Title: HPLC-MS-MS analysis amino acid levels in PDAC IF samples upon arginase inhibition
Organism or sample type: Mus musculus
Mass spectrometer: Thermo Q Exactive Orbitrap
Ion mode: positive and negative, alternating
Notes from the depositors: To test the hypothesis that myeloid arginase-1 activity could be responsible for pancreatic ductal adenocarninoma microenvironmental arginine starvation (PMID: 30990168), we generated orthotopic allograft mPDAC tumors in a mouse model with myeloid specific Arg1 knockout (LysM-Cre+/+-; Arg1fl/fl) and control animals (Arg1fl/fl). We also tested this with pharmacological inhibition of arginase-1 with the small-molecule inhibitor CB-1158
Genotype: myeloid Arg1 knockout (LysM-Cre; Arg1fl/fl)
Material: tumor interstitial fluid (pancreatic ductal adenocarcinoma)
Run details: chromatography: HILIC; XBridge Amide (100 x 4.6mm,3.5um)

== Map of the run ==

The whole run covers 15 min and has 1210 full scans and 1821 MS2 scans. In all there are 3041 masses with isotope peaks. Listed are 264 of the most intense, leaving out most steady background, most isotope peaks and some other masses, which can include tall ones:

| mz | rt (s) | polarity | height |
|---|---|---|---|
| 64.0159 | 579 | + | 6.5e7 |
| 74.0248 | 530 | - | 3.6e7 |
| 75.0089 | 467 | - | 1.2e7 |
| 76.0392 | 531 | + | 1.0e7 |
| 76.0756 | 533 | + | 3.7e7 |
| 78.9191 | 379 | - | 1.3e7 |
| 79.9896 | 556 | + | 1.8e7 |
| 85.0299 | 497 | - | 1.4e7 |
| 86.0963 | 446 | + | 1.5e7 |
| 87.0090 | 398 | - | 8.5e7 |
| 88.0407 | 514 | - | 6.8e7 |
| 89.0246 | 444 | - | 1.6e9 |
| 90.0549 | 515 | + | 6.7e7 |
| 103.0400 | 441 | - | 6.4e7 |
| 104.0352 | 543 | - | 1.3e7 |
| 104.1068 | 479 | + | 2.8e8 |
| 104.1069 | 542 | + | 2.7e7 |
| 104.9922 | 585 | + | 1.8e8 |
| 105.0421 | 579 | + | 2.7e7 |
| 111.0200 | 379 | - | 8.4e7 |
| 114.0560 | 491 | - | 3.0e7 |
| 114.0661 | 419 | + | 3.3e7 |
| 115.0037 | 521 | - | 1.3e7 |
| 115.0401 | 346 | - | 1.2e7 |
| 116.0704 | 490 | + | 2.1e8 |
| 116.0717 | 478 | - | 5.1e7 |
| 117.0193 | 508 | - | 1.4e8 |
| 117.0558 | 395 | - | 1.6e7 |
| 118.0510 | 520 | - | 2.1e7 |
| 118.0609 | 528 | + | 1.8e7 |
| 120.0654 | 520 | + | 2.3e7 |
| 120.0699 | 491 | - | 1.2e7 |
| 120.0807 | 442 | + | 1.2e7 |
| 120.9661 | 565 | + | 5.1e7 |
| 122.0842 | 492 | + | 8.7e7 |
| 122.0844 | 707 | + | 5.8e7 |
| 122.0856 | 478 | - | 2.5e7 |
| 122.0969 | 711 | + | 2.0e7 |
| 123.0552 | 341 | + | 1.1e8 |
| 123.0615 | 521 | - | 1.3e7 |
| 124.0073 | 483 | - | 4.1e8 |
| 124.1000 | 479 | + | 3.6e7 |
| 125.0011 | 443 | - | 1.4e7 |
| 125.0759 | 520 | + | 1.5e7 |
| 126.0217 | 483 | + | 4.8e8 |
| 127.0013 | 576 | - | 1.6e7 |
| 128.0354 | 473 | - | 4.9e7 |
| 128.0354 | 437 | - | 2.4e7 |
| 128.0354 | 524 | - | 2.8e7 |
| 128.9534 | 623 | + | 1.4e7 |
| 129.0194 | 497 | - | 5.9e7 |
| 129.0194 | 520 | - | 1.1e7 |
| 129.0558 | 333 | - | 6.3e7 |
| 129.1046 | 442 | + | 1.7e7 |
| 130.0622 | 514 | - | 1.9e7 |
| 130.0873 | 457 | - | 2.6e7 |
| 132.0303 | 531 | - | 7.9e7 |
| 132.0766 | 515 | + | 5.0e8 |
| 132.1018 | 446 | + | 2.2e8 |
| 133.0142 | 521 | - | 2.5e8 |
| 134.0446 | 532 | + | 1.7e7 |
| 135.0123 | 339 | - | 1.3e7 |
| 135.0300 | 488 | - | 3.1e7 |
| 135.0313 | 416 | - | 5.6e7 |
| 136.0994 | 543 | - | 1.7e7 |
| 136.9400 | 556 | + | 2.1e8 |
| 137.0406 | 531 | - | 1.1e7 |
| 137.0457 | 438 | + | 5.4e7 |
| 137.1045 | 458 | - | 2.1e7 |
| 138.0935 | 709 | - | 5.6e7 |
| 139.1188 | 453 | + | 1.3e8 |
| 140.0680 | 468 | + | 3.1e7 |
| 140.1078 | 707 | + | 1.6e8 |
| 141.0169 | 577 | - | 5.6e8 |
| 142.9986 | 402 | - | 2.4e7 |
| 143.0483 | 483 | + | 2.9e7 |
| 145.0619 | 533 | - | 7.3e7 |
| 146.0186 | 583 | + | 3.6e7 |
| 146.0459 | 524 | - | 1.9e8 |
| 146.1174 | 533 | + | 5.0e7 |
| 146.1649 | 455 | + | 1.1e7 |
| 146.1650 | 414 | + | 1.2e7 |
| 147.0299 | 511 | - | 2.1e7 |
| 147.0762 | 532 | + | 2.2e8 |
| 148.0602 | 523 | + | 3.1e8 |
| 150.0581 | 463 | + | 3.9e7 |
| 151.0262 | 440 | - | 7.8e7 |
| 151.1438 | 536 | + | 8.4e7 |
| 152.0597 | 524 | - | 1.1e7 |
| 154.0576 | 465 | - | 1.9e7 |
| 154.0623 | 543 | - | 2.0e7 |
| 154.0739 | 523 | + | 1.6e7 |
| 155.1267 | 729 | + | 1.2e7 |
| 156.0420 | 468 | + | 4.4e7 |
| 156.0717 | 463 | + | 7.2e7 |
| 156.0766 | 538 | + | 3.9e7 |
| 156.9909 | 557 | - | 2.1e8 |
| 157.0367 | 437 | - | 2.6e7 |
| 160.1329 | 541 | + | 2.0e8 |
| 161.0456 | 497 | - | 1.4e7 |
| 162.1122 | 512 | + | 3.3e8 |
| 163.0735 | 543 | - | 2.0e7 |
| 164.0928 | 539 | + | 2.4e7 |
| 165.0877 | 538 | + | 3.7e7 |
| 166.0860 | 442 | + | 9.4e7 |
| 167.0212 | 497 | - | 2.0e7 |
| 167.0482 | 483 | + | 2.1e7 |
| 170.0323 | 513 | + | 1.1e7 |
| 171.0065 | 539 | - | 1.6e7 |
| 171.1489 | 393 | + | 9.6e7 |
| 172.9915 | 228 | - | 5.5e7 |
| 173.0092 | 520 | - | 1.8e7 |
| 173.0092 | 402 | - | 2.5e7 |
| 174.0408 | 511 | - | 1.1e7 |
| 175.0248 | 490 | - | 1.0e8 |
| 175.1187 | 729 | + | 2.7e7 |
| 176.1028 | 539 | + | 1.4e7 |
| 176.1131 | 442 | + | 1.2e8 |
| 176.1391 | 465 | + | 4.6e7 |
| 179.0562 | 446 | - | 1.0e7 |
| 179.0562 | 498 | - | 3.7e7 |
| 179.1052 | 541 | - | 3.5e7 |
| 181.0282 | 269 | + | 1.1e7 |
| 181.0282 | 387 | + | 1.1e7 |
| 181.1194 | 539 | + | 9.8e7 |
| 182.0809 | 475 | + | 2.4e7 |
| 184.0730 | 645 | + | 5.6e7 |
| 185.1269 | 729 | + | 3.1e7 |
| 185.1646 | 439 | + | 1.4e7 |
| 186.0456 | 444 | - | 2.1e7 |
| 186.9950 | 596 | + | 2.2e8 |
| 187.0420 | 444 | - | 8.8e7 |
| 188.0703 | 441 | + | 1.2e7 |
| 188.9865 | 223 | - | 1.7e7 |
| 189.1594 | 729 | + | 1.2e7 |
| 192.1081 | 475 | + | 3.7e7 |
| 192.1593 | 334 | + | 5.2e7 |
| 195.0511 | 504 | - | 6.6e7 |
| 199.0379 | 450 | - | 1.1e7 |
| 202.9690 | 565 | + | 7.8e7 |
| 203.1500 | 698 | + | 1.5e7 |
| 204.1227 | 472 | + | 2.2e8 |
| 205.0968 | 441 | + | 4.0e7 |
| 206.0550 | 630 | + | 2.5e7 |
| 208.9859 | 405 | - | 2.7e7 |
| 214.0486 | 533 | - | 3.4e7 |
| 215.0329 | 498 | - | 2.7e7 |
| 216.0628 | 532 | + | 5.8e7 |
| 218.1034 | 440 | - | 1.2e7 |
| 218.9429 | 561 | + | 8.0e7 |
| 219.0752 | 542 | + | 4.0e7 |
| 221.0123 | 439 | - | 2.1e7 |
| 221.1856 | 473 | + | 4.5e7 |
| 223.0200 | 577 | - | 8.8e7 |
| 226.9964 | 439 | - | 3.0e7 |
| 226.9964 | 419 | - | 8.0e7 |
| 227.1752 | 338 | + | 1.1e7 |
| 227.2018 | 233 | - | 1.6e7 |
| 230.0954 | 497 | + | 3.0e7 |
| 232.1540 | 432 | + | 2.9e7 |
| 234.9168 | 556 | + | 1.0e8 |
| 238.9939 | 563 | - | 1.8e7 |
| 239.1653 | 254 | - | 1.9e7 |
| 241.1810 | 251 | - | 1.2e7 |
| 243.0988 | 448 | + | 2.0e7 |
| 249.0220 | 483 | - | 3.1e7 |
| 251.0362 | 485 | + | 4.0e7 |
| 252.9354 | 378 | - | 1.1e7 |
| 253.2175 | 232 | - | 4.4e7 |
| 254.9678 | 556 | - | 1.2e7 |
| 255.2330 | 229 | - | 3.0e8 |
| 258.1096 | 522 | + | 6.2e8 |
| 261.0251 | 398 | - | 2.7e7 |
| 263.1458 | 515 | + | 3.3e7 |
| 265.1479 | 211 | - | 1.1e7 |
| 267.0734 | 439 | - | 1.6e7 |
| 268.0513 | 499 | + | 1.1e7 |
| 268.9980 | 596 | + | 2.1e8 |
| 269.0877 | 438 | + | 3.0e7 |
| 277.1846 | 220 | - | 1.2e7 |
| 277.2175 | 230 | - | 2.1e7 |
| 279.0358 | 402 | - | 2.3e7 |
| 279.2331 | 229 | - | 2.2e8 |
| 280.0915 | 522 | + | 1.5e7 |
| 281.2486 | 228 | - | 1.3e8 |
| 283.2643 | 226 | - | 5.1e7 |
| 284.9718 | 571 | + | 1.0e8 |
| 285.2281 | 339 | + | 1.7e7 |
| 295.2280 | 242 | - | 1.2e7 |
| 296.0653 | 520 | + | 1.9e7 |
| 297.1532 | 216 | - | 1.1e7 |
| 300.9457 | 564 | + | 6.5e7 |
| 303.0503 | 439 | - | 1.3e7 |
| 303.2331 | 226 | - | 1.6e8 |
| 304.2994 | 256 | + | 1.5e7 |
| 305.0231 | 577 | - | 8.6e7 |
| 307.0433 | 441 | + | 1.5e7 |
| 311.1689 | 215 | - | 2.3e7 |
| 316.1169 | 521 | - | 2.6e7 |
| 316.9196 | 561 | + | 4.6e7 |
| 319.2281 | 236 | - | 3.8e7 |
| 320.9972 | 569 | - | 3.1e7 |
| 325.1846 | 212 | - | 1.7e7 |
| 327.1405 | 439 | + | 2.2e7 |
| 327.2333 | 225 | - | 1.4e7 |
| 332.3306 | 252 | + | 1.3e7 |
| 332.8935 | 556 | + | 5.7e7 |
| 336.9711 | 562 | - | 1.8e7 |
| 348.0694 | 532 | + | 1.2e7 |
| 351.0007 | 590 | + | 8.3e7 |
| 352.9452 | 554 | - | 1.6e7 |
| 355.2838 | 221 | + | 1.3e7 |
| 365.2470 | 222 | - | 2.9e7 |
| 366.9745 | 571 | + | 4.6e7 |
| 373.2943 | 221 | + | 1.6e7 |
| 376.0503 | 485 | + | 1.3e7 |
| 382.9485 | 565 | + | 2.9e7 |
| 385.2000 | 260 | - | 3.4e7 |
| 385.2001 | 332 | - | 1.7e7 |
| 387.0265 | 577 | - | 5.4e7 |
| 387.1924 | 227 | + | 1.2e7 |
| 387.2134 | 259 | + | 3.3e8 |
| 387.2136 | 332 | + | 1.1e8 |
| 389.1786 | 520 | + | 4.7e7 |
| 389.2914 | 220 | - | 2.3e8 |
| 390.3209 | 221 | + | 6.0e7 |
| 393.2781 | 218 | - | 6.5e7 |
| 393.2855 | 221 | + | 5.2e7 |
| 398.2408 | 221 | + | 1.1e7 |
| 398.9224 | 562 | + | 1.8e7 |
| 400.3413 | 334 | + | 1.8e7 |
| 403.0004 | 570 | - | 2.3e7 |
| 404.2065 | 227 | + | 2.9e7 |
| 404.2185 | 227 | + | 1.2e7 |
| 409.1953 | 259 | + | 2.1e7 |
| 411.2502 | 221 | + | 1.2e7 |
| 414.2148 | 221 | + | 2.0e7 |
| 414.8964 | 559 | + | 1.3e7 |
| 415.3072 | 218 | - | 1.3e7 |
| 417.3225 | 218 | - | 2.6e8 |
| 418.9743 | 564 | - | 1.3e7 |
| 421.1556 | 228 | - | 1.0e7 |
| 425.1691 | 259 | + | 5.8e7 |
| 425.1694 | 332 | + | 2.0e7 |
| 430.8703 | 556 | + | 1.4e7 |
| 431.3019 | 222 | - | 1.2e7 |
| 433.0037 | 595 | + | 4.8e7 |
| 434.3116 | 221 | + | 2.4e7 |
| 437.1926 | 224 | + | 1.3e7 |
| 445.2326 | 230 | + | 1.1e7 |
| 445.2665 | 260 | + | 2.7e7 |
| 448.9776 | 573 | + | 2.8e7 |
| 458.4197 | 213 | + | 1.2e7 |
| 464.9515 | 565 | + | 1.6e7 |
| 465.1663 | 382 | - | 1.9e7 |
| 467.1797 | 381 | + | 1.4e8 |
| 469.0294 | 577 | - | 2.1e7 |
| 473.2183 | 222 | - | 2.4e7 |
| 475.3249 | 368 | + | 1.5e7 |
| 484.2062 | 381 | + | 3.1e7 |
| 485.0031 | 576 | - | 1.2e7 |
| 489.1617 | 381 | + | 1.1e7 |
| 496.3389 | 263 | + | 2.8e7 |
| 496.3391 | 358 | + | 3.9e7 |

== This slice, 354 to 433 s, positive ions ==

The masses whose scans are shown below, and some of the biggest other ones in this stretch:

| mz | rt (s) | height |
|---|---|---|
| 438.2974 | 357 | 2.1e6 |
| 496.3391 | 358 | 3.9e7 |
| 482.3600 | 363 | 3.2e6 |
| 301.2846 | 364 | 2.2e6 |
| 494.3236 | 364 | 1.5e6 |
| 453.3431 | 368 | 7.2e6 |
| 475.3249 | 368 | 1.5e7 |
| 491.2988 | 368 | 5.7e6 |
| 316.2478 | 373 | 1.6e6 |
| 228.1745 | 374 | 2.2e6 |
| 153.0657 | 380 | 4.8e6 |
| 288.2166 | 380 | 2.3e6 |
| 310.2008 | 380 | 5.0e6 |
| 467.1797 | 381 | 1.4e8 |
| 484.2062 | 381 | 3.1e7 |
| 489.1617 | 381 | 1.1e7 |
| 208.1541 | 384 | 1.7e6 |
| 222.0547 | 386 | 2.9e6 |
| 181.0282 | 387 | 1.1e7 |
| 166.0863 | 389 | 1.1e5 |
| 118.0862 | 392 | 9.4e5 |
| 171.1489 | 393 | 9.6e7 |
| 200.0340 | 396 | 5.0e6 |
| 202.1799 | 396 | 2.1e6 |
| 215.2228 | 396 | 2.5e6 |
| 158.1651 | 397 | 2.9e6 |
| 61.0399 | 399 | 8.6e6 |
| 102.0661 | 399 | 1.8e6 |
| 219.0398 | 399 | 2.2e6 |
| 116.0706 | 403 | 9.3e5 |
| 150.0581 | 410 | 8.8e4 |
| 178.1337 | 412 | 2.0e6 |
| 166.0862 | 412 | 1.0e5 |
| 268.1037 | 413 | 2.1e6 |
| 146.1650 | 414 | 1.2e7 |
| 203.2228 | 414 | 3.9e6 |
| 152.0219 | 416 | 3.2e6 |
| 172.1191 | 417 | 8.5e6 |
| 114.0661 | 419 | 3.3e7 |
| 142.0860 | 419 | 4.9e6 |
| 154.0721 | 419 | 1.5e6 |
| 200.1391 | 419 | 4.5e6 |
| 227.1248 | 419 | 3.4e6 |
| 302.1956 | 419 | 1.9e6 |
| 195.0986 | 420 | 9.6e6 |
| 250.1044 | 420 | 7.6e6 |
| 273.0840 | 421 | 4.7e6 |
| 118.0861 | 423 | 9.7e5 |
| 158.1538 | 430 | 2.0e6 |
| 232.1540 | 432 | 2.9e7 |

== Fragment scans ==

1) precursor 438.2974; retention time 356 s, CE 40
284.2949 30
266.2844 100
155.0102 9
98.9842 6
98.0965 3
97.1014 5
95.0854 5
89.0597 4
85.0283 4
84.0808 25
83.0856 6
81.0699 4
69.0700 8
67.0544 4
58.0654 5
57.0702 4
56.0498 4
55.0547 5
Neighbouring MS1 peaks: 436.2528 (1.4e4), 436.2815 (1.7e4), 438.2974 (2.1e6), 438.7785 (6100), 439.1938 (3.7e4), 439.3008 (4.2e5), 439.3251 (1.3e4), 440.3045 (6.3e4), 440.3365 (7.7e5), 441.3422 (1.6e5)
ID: [M+H]+ of C21H44NO6P. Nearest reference: LPE O-16:1; the fit is partial. Belongs to ether lysophosphatidylethanolamine.
Assigned peaks: m/z 81.0699 C6H9+; m/z 83.0856 C6H11+; m/z 84.0808 C5H10N+; m/z 95.0854 C7H11+; m/z 97.1014 C7H13+; m/z 98.0965 C6H12N+; m/z 98.9842 H4O4P+; m/z 155.0102 C3H8O5P+; m/z 266.2844 C18H36N+; m/z 284.2949 C18H38NO+

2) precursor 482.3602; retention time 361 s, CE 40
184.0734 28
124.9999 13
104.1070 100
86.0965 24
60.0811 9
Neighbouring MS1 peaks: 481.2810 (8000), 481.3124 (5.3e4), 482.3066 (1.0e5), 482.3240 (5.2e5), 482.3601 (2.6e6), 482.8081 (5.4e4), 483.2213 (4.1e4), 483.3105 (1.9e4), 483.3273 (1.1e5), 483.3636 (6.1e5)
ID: LPC O-16:0, C24H52NO6P, [M+H]+ (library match). (ether lysophosphatidylcholine).
Assigned peaks: m/z 60.0811 C3H10N+; m/z 86.0965 C5H12N+; m/z 104.1070 C5H14NO+; m/z 124.9999 C2H6O4P+; m/z 184.0734 C5H15NO4P+

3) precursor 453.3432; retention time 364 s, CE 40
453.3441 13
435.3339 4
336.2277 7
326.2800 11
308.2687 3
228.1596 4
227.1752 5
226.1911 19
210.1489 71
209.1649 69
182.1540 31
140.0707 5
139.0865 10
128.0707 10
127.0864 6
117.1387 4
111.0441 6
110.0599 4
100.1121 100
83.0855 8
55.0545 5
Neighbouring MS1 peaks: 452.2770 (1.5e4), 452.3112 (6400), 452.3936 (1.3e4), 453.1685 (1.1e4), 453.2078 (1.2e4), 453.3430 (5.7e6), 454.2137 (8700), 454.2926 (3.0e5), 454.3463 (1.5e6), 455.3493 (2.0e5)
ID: The ion is C24H45N4O4+. Likely class: Lactams.
Assigned peaks: m/z 55.0545 C4H7+; m/z 83.0855 C6H11+; m/z 100.1121 C6H14N+; m/z 111.0441 C6H7O2+; m/z 127.0864 C6H11N2O+; m/z 128.0707 C6H10NO2+; m/z 139.0865 C7H11N2O+; m/z 140.0707 C7H10NO2+; m/z 182.1540 C11H20NO+; m/z 209.1649 C12H21N2O+; m/z 210.1489 C12H20NO2+; m/z 226.1911 C12H24N3O+; m/z 227.1752 C12H23N2O2+; m/z 326.2800 C18H36N3O2+; m/z 336.2277 C18H30N3O3+; m/z 435.3339 C24H43N4O3+ (loss of H2O); m/z 453.3441 C24H45N4O4+ precursor

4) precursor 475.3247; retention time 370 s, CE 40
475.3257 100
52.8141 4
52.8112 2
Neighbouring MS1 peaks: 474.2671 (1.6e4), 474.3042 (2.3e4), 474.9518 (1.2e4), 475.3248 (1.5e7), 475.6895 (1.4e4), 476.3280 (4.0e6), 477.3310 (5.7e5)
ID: Comes out with scan 3, and the two masses fit one molecule, C24H44N4O4, as [M+H]+ there and [M+Na]+ here. The ion is then C24H44N4NaO4+.

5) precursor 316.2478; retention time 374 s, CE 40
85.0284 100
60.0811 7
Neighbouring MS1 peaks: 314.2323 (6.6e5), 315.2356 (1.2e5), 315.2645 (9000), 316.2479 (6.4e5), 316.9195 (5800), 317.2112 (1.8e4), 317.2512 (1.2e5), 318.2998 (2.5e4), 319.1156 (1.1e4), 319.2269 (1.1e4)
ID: CAR 10:0, C17H33NO4, [M+H]+ (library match). Belongs to acylcarnitine.
Assigned peaks: m/z 60.0811 C3H10N+; m/z 85.0284 C4H5O2+

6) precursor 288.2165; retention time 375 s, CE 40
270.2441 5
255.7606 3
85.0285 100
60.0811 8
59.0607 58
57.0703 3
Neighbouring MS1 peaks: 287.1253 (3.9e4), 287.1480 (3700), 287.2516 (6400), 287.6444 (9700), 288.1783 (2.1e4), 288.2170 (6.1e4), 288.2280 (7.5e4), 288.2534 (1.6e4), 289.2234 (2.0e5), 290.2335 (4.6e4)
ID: The ion is C15H30NO4+. Likely class: Fatty Acyls.
Assigned peaks: m/z 60.0811 C3H10N+; m/z 85.0285 C4H5O2+

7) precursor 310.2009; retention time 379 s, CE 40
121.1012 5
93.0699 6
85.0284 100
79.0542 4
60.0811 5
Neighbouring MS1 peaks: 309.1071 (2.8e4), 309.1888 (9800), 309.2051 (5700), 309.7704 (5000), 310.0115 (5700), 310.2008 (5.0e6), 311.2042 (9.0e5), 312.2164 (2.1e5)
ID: The ion is C17H28NO4+. Likely class: Fatty Acyls.
Assigned peaks: m/z 60.0811 C3H10N+; m/z 79.0542 C6H7+; m/z 85.0284 C4H5O2+; m/z 93.0699 C7H9+; m/z 121.1012 C9H13+

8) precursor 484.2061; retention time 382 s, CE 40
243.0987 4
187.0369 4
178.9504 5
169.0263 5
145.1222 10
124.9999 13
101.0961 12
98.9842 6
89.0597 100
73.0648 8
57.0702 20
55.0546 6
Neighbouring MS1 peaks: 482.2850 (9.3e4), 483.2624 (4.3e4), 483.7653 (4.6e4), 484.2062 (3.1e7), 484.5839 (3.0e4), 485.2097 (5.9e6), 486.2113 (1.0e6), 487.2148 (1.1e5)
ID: Ion C16H40NO11P2+, likely [M+NH4]+ of C16H36O11P2; structure open. Likely class: Organic phosphoric acids and derivatives.
Assigned peaks: m/z 55.0546 C4H7+; m/z 57.0702 C4H9+; m/z 73.0648 C4H9O+; m/z 89.0597 C4H9O2+; m/z 98.9842 H4O4P+; m/z 101.0961 C6H13O+; m/z 124.9999 C2H6O4P+; m/z 145.1222 C8H17O2+; m/z 169.0263 C4H10O5P+
Ranked candidates for C16H36O11P2 [M+NH4]+: CCCCOCCOCCOP(=O)(O)OP(=O)(O)OCCOCCOCCCC (in silico), p=0.21; none of these, p=0.79

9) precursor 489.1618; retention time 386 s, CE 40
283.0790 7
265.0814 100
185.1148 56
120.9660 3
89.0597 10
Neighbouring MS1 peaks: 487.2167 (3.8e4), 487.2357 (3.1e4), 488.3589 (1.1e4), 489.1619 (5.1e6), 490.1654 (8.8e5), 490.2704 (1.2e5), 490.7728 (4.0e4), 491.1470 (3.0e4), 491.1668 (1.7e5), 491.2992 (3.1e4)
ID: Comes out with scan 8, and the two masses fit one molecule, C16H36O11P2, as [M+NH4]+ there and [M+Na]+ here. That would make the ion C16H36NaO11P2+.
Assigned peaks: m/z 89.0597 C4H9O2+; m/z 185.1148 C8H18NaO3+; m/z 265.0814 C8H19NaO6P+
Ranked candidates for C16H36O11P2 [M+Na]+: CCCCOCCOCCOP(=O)(O)OP(=O)(O)OCCOCCOCCCC (in silico), p=0.21; none of these, p=0.79

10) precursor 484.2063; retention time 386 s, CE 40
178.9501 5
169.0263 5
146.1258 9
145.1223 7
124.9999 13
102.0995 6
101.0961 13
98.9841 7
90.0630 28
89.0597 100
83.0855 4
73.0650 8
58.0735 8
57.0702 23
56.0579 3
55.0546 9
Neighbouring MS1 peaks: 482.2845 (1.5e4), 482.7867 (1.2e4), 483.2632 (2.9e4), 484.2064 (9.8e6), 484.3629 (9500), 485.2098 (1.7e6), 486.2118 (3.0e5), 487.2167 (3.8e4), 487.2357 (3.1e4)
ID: Ion C16H40NO11P2+, likely [M+NH4]+ of C16H36O11P2; structure open. Likely class: Organic phosphoric acids and derivatives.
Assigned peaks: m/z 55.0546 C4H7+; m/z 57.0702 C4H9+; m/z 73.0650 C4H9O+; m/z 89.0597 C4H9O2+; m/z 98.9841 H4O4P+; m/z 101.0961 C6H13O+; m/z 124.9999 C2H6O4P+; m/z 145.1223 C8H17O2+; m/z 169.0263 C4H10O5P+
Ranked candidates for C16H36O11P2 [M+NH4]+: CCCCOCCOCCOP(=O)(O)OP(=O)(O)OCCOCCOCCCC (in silico), p=0.21; none of these, p=0.79

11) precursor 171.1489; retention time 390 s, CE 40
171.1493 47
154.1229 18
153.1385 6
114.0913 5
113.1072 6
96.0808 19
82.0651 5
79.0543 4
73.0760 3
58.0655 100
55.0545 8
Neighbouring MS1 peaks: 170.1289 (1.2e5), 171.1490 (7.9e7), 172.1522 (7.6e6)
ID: Ion C9H19N2O+, likely [M+H]+ of C9H18N2O; structure open.
Assigned peaks: m/z 55.0545 C4H7+; m/z 58.0655 C3H8N+; m/z 82.0651 C5H8N+ (loss of C4H11NO); m/z 96.0808 C6H10N+ (loss of C3H9NO); m/z 113.1072 C6H13N2+ (loss of C3H6O); m/z 114.0913 C6H12NO+ (loss of C3H7N); m/z 153.1385 C9H17N2+ (loss of H2O); m/z 154.1229 C9H16NO+ (loss of NH3); m/z 171.1493 C9H19N2O+ precursor
Ranked candidates for C9H18N2O [M+H]+: CC1(C)CC(=NO)CC(C)(C)N1, p=0.38; none of these, p=0.62

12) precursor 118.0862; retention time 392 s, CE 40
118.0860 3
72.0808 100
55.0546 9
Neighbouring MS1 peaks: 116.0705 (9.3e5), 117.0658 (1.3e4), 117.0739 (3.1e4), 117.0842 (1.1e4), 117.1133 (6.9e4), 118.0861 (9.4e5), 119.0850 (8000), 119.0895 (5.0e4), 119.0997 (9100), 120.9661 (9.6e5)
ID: The ion is C5H12NO2+. Likely class: Carboxylic acids and derivatives.
Assigned peaks: m/z 55.0546 C4H7+ (loss of CH5NO2); m/z 72.0808 C4H10N+ (loss of CH2O2); m/z 118.0860 C5H12NO2+ precursor

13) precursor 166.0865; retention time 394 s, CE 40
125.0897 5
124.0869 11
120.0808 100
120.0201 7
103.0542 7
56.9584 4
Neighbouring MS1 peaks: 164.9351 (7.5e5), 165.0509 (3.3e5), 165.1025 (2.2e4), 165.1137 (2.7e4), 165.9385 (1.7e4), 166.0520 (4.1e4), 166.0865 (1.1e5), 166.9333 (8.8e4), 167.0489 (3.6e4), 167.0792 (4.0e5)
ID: [M+H]+ of C9H11NO2: Phenylalanine, NC(Cc1ccccc1)C(=O)O. Likely class: Carboxylic acids and derivatives.
Assigned peaks: m/z 103.0542 C8H7+ (loss of CH5NO2); m/z 120.0808 C8H10N+ phenylalanine immonium
Ranked candidates for C9H11NO2 [M+H]+: Phenylalanine, NC(Cc1ccccc1)C(=O)O, p=0.92; none of these, p=0.08

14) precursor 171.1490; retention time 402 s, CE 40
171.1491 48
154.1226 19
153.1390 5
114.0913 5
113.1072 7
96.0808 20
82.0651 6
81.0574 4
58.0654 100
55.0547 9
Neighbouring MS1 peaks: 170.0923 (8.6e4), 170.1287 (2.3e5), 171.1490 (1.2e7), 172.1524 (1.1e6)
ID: Ion C9H19N2O+, likely [M+H]+ of C9H18N2O; structure open.
Assigned peaks: m/z 55.0547 C4H7+; m/z 58.0654 C3H8N+; m/z 82.0651 C5H8N+ (loss of C4H11NO); m/z 96.0808 C6H10N+ (loss of C3H9NO); m/z 113.1072 C6H13N2+ (loss of C3H6O); m/z 114.0913 C6H12NO+ (loss of C3H7N); m/z 153.1390 C9H17N2+ (loss of H2O); m/z 154.1226 C9H16NO+ (loss of NH3); m/z 171.1491 C9H19N2O+ precursor
Ranked candidates for C9H18N2O [M+H]+: CC1(C)CC(=NO)CC(C)(C)N1, p=0.38; none of these, p=0.62

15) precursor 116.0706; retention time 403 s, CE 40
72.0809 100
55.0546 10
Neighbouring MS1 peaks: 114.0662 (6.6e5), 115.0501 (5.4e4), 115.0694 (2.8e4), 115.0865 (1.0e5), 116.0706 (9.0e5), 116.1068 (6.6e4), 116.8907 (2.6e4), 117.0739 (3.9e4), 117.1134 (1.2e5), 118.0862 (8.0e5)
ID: The ion is C5H10NO2+.
Assigned peaks: m/z 55.0546 C4H7+ (loss of CH3NO2); m/z 72.0809 C4H10N+ (loss of CO2)

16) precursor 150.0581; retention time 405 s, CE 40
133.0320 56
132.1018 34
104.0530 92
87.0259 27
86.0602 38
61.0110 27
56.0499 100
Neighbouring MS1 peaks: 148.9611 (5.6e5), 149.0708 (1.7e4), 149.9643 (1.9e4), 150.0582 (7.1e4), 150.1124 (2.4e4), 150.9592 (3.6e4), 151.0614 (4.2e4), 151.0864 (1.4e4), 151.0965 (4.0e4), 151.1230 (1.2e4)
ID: Level 3: C5H11NO2S | [M+H]+ | Methionine or isomer | O=C(O)C(N)CCSC. (Organic acids and derivatives > Carboxylic acids and derivatives).
Assigned peaks: m/z 56.0499 C3H6N+ (loss of C2H6O2S); m/z 61.0110 C2H5S+ (loss of C3H7NO2); m/z 87.0259 C4H7S+ (loss of CH5NO2); m/z 104.0530 C4H10NS+ (loss of CH2O2); m/z 133.0320 C5H9O2S+ (loss of NH3)

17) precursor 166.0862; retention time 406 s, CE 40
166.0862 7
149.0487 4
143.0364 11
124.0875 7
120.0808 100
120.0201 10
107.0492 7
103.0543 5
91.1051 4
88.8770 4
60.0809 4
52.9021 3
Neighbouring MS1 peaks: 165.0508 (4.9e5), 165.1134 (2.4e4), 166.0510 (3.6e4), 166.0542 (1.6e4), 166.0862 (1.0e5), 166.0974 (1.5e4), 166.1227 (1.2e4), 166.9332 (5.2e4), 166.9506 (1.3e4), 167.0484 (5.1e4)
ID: [M+H]+ of C9H11NO2: Phenylalanine, NC(Cc1ccccc1)C(=O)O. Likely class: Carboxylic acids and derivatives.
Assigned peaks: m/z 103.0543 C8H7+ (loss of CH5NO2); m/z 107.0492 C7H7O+ (loss of C2H5NO); m/z 120.0808 C8H10N+ phenylalanine immonium; m/z 166.0862 C9H12NO2+ precursor
Ranked candidates for C9H11NO2 [M+H]+: Phenylalanine, NC(Cc1ccccc1)C(=O)O, p=0.91; none of these, p=0.09

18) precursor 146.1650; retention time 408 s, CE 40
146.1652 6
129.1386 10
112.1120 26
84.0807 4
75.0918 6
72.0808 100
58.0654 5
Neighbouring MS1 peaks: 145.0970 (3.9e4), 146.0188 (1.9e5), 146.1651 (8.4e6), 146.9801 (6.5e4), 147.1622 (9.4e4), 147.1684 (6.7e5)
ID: Neutral formula C7H19N3 ([M+H]+); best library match spermidine, SMILES NCCCCNCCCN. Compound class: Organonitrogen compounds.
Assigned peaks: m/z 58.0654 C3H8N+ (loss of C4H12N2); m/z 72.0808 C4H10N+ (loss of C3H10N2); m/z 75.0918 C3H11N2+ (loss of C4H9N); m/z 129.1386 C7H17N2+ (loss of NH3); m/z 146.1652 C7H20N3+ precursor

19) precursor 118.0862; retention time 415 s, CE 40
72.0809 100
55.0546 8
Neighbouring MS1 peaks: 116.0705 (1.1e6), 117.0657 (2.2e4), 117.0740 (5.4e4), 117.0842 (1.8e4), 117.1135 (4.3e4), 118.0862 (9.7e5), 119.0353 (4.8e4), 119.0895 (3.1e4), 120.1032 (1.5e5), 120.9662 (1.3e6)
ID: The ion is C5H12NO2+. Likely class: Carboxylic acids and derivatives.
Assigned peaks: m/z 55.0546 C4H7+ (loss of CH5NO2); m/z 72.0809 C4H10N+ (loss of CH2O2)

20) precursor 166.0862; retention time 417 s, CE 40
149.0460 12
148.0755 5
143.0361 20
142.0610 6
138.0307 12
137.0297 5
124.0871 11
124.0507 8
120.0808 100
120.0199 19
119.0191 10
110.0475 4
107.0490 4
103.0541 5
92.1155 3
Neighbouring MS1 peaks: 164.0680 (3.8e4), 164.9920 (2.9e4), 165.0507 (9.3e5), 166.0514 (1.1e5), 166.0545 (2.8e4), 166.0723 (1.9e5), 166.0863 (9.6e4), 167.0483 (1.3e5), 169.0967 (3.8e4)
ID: Ion C9H12NO2+, likely [M+H]+ of C9H11NO2; structure open. The spectrum may be mixed.
Assigned peaks: m/z 103.0541 C8H7+ (loss of CH5NO2); m/z 107.0490 C7H7O+ (loss of C2H5NO); m/z 120.0199 C7H4O2+•; m/z 120.0808 C8H10N+ (loss of CH2O2); m/z 148.0755 C9H10NO+ (loss of H2O)
Ranked candidates: Cinnamic acid, O=C(O)C=Cc1ccccc1 as [M+NH4]+, p=0.13; Phenylalanine, NC(Cc1ccccc1)C(=O)O as [M+H]+, p=0.04; none of these, p=0.83

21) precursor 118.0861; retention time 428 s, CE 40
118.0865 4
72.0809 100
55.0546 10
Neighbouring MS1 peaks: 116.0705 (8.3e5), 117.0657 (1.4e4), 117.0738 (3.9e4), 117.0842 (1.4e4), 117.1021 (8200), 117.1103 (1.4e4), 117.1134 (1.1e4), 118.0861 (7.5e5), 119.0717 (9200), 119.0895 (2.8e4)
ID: The ion is C5H12NO2+. Likely class: Carboxylic acids and derivatives.
Assigned peaks: m/z 55.0546 C4H7+ (loss of CH5NO2); m/z 72.0809 C4H10N+ (loss of CH2O2); m/z 118.0865 C5H12NO2+ precursor

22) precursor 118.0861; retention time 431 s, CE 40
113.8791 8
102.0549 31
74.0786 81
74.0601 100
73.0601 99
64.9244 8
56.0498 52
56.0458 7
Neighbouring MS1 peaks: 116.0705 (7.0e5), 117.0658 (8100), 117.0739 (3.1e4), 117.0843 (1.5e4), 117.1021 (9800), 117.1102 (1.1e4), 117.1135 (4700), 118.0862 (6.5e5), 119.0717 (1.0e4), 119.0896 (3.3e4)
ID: The ion is C5H12NO2+.
Assigned peaks: m/z 56.0498 C3H6N+ (loss of C2H6O2); m/z 74.0601 C3H8NO+ (loss of C2H4O); m/z 102.0549 C4H8NO2+ (loss of CH4)

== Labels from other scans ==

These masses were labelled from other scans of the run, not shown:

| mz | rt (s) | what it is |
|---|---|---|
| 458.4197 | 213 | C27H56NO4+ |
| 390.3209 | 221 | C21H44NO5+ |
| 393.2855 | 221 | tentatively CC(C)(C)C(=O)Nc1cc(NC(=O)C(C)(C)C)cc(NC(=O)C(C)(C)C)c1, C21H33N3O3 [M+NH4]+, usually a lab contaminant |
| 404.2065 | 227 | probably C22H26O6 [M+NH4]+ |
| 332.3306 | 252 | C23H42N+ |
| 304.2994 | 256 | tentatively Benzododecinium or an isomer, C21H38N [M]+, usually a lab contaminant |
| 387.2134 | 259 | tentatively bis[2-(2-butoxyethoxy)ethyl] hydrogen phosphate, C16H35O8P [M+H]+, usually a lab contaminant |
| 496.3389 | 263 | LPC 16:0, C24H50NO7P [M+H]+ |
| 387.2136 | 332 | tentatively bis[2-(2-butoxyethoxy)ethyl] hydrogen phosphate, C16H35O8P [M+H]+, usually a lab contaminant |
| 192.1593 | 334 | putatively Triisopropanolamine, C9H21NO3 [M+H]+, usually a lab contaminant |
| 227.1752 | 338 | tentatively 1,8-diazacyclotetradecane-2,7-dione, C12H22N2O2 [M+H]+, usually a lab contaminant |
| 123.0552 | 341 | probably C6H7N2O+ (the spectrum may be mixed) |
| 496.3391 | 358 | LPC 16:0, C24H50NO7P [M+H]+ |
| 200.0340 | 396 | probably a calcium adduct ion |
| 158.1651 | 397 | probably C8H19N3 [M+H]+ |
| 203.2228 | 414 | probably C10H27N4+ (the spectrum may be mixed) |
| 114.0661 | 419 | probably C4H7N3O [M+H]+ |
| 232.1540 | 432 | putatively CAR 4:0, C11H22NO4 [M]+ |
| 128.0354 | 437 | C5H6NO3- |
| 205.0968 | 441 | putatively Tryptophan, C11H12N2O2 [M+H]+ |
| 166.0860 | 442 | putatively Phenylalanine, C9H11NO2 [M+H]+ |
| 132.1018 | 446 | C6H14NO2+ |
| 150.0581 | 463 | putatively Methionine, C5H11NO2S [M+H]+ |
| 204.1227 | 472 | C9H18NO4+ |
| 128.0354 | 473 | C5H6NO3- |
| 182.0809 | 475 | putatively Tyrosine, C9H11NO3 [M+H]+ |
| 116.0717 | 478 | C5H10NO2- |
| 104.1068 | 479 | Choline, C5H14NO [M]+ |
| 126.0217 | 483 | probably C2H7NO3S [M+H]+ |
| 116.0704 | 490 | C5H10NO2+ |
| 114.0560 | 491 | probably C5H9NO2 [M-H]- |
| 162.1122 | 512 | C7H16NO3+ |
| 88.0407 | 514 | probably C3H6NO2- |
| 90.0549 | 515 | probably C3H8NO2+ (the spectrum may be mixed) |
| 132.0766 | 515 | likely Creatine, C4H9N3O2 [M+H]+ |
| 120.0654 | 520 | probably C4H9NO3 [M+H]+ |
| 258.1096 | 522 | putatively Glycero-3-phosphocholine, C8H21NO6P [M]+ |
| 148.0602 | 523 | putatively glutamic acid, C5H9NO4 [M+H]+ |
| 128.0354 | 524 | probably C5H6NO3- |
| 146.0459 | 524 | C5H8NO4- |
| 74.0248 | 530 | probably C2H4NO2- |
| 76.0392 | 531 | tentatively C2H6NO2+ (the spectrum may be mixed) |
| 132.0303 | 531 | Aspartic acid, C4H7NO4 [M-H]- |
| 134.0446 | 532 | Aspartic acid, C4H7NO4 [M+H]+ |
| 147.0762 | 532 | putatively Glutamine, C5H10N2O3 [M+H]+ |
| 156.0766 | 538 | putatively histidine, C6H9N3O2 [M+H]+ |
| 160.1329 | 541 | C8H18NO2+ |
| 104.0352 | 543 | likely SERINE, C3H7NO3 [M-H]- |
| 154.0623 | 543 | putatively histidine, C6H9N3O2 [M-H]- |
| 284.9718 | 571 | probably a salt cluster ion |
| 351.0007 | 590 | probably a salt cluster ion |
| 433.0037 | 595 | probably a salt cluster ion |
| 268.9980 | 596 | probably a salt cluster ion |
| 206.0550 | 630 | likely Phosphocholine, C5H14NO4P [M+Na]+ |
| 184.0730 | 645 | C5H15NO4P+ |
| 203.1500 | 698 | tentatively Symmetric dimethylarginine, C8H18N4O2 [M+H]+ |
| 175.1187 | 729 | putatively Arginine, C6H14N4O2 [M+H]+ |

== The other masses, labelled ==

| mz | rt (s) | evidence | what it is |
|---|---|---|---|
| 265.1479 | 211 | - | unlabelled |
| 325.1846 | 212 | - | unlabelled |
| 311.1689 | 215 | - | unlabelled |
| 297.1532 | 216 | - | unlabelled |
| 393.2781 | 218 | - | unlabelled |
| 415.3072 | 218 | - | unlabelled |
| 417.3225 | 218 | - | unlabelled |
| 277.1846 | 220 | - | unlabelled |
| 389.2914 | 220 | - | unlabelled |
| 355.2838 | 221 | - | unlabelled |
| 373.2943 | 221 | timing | probably [M+H]+ of the molecule that gives 390.3209 (C21H40O5) |
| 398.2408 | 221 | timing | probably [M+Na]+ of the molecule that gives 393.2855 (C21H33N3O3), usually a lab contaminant |
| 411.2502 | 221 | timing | probably [M+K]+ of the molecule that gives 390.3209 (C21H40O5) |
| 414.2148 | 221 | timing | probably [M+K]+ of the molecule that gives 393.2855 (C21H33N3O3), usually a lab contaminant |
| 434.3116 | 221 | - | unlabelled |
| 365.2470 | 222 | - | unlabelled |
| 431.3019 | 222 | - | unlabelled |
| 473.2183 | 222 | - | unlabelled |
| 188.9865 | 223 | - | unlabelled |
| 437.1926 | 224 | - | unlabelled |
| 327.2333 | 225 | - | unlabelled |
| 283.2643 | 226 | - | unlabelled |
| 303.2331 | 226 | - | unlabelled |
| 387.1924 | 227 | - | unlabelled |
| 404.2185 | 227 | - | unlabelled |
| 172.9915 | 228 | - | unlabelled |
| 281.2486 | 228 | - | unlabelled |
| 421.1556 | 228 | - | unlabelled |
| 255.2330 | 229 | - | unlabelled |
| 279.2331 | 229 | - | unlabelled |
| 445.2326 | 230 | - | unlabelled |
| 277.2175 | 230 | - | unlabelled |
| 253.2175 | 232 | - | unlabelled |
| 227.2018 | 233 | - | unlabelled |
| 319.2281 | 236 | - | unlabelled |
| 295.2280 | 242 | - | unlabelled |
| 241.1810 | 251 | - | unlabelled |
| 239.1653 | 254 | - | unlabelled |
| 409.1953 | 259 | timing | probably [M+Na]+ of the molecule that gives 387.2134 (C16H35O8P), usually a lab contaminant |
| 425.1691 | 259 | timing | probably [M+K]+ of the molecule that gives 387.2134 (C16H35O8P), usually a lab contaminant |
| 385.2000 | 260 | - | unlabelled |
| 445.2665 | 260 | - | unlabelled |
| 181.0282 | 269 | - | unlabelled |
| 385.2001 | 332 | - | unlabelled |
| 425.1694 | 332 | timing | probably [M+K]+ of the molecule that gives 387.2136 (C16H35O8P), usually a lab contaminant |
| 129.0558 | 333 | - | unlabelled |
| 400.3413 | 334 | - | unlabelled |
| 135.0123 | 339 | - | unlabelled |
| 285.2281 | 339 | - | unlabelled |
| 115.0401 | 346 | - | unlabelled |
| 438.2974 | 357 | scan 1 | tentatively LPE O-16:1 or an isomer, C21H44NO6P [M+H]+ |
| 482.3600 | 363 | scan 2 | putatively LPC O-16:0, C24H52NO6P [M+H]+ |
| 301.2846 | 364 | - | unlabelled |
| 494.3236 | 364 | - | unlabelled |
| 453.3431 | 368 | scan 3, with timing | probably [M+H]+ of the molecule that gives 475.3249 (C24H44N4O4) |
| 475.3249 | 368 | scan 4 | probably C24H44N4NaO4+, which with 453.3431 and 491.2988 fits [M+Na]+ of C24H44N4O4 |
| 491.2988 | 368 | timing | probably [M+K]+ of the molecule that gives 475.3249 (C24H44N4O4) |
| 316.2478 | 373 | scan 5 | putatively CAR 10:0, C17H33NO4 [M+H]+ |
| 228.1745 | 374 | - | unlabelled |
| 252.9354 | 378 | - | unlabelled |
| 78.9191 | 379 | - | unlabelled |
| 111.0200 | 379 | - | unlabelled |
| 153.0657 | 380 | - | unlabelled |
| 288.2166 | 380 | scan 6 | C15H30NO4+ |
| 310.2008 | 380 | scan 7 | C17H28NO4+ |
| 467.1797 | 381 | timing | probably [M+H]+ of the molecule that gives 484.2062 (C16H36O11P2) |
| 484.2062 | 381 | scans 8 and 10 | probably C16H36O11P2 [M+NH4]+ |
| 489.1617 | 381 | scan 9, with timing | probably [M+Na]+ of the molecule that gives 484.2062 (C16H36O11P2) |
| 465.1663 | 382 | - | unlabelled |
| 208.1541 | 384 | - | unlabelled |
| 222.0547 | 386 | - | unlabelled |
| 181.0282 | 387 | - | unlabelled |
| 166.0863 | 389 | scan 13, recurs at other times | Phenylalanine, C9H11NO2 [M+H]+ (perhaps background, or a peak's tail) |
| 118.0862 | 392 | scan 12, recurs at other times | C5H12NO2+ (perhaps background, or a peak's tail) |
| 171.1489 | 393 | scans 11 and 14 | probably C9H18N2O [M+H]+ |
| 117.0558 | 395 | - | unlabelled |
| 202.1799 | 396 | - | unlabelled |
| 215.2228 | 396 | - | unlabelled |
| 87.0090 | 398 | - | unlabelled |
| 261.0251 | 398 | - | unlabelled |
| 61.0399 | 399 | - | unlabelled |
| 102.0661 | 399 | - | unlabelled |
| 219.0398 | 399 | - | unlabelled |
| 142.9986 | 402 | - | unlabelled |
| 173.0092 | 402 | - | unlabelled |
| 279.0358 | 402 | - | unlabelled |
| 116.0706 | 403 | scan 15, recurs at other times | C5H10NO2+ (perhaps background, or a peak's tail) |
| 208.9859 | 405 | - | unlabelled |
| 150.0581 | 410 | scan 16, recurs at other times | tentatively Methionine or an isomer, C5H11NO2S [M+H]+ (perhaps background, or a peak's tail) |
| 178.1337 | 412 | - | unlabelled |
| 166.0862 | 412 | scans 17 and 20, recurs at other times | Phenylalanine, C9H11NO2 [M+H]+ (perhaps background, or a peak's tail) |
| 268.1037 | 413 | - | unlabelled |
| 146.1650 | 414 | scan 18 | putatively spermidine, C7H19N3 [M+H]+ |
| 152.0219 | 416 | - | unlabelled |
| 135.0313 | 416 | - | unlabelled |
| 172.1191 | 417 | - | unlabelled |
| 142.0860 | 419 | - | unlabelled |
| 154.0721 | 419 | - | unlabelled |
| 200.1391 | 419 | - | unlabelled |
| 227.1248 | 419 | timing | probably [2M+H]+ of the molecule that gives 114.0661 (C4H7N3O) |
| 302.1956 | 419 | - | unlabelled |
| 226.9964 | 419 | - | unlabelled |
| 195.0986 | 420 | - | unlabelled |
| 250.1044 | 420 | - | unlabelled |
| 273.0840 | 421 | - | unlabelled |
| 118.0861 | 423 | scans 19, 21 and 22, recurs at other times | C5H12NO2+ (perhaps background, or a peak's tail) |
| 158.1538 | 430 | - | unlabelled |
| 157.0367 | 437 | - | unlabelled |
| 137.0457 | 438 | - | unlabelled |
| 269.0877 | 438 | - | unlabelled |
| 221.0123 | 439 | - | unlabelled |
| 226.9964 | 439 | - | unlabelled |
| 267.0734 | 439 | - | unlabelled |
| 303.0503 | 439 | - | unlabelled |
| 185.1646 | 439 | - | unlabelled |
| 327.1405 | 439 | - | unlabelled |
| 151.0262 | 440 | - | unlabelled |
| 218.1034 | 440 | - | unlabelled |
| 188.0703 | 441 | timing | probably [M+H-NH3]+ of the molecule that gives 205.0968 (putatively Tryptophan) |
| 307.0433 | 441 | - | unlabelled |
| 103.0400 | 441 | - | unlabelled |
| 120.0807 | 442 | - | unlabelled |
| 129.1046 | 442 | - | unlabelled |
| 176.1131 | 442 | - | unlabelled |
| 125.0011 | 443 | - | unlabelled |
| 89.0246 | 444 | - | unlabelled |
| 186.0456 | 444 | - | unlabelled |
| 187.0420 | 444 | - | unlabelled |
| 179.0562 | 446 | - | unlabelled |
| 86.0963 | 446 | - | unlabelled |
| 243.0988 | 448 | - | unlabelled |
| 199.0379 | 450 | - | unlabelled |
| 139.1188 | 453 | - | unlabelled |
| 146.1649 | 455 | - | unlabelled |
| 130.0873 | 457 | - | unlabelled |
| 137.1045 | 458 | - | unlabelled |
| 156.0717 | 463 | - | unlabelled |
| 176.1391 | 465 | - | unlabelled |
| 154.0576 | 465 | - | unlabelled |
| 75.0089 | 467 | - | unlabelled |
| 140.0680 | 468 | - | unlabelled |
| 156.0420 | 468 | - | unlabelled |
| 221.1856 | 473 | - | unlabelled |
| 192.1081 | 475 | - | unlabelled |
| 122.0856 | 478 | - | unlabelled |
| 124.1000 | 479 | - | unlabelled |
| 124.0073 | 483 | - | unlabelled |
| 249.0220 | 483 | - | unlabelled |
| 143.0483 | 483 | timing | probably [M+NH4]+ of the molecule that gives 126.0217 (C2H7NO3S) |
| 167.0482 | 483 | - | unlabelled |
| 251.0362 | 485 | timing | probably [2M+H]+ of the molecule that gives 126.0217 (C2H7NO3S) |
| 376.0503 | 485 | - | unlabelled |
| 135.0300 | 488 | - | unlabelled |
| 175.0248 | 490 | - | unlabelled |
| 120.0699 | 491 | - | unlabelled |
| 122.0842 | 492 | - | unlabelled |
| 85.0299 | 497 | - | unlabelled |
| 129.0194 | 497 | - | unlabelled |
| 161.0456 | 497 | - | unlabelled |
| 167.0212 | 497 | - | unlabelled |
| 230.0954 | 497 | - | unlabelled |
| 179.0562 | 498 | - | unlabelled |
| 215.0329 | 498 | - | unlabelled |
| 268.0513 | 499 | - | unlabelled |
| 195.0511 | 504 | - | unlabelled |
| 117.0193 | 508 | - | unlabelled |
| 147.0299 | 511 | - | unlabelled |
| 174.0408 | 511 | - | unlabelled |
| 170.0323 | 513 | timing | probably [M+K]+ of the molecule that gives 132.0766 (likely Creatine) |
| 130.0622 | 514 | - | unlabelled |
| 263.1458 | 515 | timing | probably [2M+H]+ of the molecule that gives 132.0766 (likely Creatine) |
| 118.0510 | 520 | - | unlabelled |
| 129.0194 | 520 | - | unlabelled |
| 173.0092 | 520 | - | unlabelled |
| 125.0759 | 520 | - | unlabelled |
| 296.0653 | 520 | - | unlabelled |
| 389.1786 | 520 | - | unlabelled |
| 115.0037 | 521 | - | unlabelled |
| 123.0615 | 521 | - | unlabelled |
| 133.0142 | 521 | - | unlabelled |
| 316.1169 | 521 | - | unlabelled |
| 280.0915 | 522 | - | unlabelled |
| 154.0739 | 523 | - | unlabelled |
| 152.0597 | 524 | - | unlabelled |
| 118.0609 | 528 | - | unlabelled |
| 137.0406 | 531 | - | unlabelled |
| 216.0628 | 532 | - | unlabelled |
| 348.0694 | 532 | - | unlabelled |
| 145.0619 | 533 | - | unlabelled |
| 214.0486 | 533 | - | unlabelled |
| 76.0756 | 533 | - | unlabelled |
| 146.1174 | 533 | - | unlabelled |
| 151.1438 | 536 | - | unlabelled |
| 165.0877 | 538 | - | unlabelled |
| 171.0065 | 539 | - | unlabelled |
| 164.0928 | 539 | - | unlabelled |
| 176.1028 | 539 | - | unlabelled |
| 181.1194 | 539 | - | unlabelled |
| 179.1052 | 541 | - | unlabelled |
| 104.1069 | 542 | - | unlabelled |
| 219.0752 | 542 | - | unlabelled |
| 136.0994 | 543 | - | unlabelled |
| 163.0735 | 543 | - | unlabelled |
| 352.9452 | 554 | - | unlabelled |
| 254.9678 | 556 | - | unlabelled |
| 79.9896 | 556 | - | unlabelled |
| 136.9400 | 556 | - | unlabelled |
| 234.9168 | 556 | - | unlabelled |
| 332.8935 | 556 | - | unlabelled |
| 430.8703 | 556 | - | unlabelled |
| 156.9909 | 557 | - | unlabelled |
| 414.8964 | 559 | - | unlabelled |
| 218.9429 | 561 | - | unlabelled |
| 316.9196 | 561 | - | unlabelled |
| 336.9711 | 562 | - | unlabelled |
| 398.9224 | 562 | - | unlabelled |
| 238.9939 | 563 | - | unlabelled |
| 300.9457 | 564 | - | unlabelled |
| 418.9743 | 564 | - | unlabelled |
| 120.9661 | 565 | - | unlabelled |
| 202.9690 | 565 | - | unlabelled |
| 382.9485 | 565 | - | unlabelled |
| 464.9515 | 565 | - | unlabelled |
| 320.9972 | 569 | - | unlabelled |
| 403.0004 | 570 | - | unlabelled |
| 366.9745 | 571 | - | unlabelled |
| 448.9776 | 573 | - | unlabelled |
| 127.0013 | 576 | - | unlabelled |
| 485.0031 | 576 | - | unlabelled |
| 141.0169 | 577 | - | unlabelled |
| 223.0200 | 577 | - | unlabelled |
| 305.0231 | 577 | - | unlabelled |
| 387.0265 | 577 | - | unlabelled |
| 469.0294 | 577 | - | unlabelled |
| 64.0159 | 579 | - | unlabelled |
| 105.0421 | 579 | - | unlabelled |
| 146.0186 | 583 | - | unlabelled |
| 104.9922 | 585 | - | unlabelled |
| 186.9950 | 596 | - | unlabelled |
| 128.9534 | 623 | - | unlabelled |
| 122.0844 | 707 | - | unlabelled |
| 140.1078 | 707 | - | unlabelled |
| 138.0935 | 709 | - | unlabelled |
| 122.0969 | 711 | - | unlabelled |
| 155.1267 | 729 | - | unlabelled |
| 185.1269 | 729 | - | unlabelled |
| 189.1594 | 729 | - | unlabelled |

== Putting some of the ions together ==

- At 221 s, 3 masses probably come from one molecule, tentatively CC(C)(C)C(=O)Nc1cc(NC(=O)C(C)(C)C)cc(NC(=O)C(C)(C)C)c1 (C21H33N3O3), usually a lab contaminant: 393.2855 [M+NH4]+, 398.2408 [M+Na]+ and 414.2148 [M+K]+.
- At 221 s, 3 masses probably come from one molecule, C21H40O5: 390.3209 [M+NH4]+, 373.2943 [M+H]+ and 411.2502 [M+K]+.
- At 259 s, 3 masses probably come from one molecule, tentatively bis[2-(2-butoxyethoxy)ethyl] hydrogen phosphate (C16H35O8P), usually a lab contaminant: 387.2134 [M+H]+, 409.1953 [M+Na]+ and 425.1691 [M+K]+.
- At 332 s, 2 masses probably come from one molecule, tentatively bis[2-(2-butoxyethoxy)ethyl] hydrogen phosphate (C16H35O8P), usually a lab contaminant: 387.2136 [M+H]+ and 425.1694 [M+K]+.
- At 368 s, 3 masses probably come from one molecule, C24H44N4O4: 475.3249 [M+Na]+, 453.3431 [M+H]+ and 491.2988 [M+K]+.
- At 381 s, 3 masses probably come from one molecule, C16H36O11P2: 484.2062 [M+NH4]+, 467.1797 [M+H]+ and 489.1617 [M+Na]+.
- At 419 s, 2 masses probably come from one molecule, C4H7N3O: 114.0661 [M+H]+ and 227.1248 [2M+H]+.
- At 441 s, 2 masses probably come from one molecule, putatively Tryptophan (C11H12N2O2): 205.0968 [M+H]+ and 188.0703 [M+H-NH3]+.
- At 483 s, 3 masses probably come from one molecule, C2H7NO3S: 126.0217 [M+H]+, 143.0483 [M+NH4]+ and 251.0362 [2M+H]+.
- At 515 s, 3 masses probably come from one molecule, likely Creatine (C4H9N3O2): 132.0766 [M+H]+, 170.0323 [M+K]+ and 263.1458 [2M+H]+.